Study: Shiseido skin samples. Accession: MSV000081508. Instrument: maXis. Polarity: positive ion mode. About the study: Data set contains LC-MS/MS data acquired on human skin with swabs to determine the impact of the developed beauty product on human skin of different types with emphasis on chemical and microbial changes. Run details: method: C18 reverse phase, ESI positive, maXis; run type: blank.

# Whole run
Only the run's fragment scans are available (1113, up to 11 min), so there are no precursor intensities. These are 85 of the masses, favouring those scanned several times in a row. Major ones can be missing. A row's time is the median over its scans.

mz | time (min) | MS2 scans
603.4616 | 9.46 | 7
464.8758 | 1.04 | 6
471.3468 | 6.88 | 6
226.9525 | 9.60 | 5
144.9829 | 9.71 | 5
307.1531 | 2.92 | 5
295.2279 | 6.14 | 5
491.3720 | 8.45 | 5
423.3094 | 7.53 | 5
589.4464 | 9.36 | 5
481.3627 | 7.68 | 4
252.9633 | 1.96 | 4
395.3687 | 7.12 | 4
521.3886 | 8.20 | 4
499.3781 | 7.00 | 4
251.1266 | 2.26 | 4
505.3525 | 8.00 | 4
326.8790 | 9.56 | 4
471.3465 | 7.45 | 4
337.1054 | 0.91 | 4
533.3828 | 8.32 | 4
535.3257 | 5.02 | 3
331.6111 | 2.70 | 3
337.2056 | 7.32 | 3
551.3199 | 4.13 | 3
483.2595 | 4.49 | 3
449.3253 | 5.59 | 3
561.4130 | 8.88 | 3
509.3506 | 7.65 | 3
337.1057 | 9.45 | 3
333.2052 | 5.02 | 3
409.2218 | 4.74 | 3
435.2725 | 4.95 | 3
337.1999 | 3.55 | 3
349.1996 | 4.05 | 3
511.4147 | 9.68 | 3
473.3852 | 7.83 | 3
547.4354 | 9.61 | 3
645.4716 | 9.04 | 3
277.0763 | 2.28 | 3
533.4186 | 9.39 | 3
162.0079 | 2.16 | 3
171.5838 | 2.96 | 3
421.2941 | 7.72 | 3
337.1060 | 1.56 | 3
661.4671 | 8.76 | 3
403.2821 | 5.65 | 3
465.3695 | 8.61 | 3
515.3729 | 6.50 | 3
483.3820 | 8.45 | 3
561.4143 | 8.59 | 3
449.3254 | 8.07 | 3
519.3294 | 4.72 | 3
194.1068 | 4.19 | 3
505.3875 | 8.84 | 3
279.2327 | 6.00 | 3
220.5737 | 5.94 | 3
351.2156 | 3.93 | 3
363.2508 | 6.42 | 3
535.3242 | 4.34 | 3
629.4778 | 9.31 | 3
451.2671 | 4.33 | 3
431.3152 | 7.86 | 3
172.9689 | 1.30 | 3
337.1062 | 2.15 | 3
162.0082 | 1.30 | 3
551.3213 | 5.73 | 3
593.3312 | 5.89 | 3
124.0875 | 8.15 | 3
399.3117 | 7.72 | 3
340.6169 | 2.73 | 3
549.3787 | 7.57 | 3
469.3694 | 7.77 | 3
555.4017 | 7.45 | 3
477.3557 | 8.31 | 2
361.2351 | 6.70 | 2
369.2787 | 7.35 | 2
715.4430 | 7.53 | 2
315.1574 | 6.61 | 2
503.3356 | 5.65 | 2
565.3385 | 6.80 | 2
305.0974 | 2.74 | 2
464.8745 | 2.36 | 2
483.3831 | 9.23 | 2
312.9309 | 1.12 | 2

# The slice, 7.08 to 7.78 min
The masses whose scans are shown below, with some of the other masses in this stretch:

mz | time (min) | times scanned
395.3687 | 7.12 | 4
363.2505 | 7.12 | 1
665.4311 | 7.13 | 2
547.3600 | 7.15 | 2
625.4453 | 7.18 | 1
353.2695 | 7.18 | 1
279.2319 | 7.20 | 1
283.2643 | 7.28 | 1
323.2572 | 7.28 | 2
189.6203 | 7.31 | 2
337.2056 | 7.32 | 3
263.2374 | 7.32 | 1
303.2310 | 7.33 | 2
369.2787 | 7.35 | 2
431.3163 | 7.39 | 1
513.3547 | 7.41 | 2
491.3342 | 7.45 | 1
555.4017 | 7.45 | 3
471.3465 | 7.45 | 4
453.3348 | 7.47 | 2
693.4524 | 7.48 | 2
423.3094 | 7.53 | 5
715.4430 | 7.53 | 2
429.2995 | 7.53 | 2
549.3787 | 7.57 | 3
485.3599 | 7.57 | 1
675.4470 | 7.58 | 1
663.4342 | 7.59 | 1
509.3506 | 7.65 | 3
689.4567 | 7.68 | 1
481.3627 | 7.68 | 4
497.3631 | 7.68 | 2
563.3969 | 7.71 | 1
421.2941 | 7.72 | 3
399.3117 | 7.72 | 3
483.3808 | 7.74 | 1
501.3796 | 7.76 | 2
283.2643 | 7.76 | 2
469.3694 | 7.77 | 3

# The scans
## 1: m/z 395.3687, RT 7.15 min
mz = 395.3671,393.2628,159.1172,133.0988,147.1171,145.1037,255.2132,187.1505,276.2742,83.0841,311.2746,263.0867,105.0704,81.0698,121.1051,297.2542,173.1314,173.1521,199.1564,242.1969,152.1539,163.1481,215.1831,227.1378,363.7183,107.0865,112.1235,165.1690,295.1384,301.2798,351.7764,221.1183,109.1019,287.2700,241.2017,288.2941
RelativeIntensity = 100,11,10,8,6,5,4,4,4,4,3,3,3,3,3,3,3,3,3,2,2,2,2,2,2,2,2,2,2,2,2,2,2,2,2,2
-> By mass alone: 109.1019 C8H13+, 107.0865 C8H11+, 83.0841 C6H11+. No formula scored well. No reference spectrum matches.

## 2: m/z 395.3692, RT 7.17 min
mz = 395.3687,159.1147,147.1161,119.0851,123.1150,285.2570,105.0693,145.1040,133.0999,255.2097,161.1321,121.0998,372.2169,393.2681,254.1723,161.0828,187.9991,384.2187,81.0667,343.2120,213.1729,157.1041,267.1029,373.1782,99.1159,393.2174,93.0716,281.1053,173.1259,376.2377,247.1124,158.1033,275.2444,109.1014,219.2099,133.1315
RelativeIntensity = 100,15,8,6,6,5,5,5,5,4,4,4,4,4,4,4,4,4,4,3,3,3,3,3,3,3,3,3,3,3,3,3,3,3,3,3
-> By mass alone: 99.1159 C7H15+, 93.0716 C7H9+. No formula scored well. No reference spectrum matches.

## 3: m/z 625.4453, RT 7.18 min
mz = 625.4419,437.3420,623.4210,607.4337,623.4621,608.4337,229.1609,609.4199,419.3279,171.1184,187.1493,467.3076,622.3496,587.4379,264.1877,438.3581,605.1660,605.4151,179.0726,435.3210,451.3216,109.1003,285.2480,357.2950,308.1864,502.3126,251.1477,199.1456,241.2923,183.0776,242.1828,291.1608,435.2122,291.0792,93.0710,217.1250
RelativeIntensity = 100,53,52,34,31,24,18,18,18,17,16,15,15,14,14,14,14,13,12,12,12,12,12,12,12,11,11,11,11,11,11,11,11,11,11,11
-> Losses from the precursor: H2O to 607.4337. By mass alone: 93.0710 C7H9+. Candidate ion formulas, none certain: C34H61N2O8+ 0.16. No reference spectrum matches.

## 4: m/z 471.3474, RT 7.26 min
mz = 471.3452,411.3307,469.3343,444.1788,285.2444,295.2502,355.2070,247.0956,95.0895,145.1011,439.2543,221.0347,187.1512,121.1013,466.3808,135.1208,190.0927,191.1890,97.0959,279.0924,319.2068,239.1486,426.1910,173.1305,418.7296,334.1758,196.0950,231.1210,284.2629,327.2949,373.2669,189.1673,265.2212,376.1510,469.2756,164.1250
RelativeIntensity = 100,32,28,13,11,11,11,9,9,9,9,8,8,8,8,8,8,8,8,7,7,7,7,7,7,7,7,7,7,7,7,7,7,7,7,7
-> Best ion formula, uncertain: C30H47O4+.

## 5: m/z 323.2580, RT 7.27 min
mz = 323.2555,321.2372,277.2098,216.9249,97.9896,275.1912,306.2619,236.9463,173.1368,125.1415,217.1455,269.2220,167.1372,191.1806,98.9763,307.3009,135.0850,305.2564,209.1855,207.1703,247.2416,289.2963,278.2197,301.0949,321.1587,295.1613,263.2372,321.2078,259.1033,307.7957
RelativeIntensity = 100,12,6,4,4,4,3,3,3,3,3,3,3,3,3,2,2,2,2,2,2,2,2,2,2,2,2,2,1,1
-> Best ion formula, uncertain: C18H36NaO3+. Another ion of the same compound would help confirm this.

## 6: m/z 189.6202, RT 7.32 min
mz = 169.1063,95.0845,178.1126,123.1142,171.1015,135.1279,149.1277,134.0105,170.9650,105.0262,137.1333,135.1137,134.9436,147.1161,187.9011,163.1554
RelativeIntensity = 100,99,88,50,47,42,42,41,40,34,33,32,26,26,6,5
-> No formula scored well. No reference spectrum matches.

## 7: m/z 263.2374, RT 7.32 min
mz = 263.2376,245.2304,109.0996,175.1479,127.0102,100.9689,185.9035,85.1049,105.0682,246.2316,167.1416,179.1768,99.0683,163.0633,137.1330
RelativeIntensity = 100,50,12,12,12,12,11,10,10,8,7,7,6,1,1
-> Best ion formula, uncertain: C18H31O+.

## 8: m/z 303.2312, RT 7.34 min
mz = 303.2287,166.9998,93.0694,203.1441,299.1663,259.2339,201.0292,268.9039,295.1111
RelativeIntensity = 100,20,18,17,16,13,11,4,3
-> Ion formula C18H32NaO2+; adduct and structure open. Another ion of the same compound would help confirm this.

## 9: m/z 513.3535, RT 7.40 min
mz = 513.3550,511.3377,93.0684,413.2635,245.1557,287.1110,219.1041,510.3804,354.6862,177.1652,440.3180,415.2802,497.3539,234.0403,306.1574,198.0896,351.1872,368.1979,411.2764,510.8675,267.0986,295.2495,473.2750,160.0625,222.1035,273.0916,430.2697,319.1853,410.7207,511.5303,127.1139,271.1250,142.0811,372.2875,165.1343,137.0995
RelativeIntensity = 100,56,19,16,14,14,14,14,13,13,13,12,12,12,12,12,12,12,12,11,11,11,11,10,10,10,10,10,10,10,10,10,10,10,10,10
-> Candidate ion formulas, none certain: C27H49N2O7+ 0.08. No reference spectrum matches.

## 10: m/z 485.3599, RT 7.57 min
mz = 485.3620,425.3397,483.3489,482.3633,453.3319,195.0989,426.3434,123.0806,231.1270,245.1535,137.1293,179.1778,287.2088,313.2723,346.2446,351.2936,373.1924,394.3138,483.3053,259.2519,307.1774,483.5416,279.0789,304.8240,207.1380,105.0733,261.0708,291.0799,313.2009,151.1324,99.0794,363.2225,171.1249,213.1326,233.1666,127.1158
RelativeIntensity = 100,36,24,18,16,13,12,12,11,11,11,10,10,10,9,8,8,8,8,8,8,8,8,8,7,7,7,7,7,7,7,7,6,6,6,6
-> Losses from the precursor: CH4O to 453.3319, C2H4O2 to 425.3397. No formula scored well. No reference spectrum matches.

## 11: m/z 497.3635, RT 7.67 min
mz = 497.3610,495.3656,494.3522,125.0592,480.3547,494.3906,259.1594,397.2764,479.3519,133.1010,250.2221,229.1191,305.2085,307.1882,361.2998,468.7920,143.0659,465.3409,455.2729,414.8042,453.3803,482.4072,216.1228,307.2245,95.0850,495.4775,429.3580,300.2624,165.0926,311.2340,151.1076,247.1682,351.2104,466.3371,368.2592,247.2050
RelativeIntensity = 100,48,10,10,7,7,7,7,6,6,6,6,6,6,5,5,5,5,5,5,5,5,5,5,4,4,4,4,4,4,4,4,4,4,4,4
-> Losses from the precursor: H2O to 479.3519, CH4O to 465.3409. No formula scored well. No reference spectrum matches.

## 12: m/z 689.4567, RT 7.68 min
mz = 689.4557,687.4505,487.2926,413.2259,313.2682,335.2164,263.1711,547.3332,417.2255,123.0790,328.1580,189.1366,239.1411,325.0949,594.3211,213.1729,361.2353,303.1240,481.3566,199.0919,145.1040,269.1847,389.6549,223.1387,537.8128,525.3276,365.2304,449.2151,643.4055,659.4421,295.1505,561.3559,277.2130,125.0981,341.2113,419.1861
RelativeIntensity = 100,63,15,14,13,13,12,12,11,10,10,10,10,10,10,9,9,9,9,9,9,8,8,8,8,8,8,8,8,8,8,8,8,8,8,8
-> Losses from the precursor: CH2O to 659.4421. By mass alone: 125.0981 C8H13O+. No formula scored well. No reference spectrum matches.

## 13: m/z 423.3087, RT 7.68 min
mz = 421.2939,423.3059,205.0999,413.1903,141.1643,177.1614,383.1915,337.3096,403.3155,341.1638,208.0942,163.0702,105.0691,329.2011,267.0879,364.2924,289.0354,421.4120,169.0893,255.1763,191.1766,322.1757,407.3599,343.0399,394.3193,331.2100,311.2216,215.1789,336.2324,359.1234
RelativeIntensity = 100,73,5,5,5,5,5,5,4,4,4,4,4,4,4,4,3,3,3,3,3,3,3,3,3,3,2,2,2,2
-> No formula scored well. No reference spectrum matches.

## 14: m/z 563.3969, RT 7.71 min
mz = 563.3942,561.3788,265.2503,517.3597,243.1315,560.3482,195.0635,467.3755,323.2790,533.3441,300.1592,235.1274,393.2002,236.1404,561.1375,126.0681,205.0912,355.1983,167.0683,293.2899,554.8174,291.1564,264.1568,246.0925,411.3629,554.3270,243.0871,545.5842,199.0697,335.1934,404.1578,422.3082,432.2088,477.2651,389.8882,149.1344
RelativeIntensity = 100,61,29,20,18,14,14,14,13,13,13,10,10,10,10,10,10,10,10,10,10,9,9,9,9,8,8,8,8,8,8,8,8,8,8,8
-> Losses from the precursor: C2H6O to 517.3597. By mass alone: 149.1344 C11H17+. No formula scored well. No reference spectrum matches.

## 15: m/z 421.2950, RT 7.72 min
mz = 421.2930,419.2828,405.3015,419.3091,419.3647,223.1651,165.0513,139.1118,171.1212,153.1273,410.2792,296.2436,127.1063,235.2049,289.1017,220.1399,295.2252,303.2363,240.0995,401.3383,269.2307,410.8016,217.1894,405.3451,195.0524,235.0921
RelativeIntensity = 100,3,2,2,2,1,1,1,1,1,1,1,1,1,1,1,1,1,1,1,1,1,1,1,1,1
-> Best ion formula, uncertain: C23H42NaO5+. Another ion of the same compound would help confirm this.

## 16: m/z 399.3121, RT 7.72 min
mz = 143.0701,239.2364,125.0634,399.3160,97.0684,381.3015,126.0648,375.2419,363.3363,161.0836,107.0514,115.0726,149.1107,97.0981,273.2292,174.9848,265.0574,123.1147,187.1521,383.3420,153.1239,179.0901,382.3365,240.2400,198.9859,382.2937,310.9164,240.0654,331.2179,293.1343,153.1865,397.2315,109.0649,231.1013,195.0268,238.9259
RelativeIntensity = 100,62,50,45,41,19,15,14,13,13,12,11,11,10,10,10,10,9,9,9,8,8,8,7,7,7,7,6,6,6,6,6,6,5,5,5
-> Best ion formula, uncertain: C23H43O5+.

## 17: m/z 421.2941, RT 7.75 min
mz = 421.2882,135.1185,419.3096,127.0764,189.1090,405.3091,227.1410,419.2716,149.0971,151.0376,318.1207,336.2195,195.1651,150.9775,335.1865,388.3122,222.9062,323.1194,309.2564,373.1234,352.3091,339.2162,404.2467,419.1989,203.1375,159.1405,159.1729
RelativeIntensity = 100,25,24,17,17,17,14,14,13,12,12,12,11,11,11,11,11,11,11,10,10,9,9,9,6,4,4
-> Best ion formula, uncertain: C23H42NaO5+. Another ion of the same compound would help confirm this.

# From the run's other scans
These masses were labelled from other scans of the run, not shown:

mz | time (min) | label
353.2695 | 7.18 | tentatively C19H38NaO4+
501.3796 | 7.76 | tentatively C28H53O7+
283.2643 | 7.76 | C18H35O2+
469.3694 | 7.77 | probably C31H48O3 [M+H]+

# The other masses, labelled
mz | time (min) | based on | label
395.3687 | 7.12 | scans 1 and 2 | unknown
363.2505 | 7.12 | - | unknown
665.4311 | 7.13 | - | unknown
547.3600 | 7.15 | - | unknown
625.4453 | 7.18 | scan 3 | unknown
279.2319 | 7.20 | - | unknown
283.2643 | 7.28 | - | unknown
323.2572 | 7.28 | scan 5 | tentatively C18H36NaO3+
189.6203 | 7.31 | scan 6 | unknown
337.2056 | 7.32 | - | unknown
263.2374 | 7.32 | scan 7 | tentatively C18H31O+
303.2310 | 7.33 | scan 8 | probably C18H32NaO2+
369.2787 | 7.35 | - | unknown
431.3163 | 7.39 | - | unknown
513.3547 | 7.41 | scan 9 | unknown
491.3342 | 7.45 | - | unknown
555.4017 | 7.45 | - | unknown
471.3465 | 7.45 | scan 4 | tentatively C30H47O4+
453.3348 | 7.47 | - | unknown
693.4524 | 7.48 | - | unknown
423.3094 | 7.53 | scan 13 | unknown
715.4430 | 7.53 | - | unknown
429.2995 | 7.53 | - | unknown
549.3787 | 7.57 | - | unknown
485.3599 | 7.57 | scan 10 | unknown
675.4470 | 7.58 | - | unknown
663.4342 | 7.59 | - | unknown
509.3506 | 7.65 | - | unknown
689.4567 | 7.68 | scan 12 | unknown
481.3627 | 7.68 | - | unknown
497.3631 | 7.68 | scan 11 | unknown
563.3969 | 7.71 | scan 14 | unknown
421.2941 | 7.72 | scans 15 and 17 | tentatively C23H42NaO5+
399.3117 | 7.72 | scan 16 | tentatively C23H43O5+
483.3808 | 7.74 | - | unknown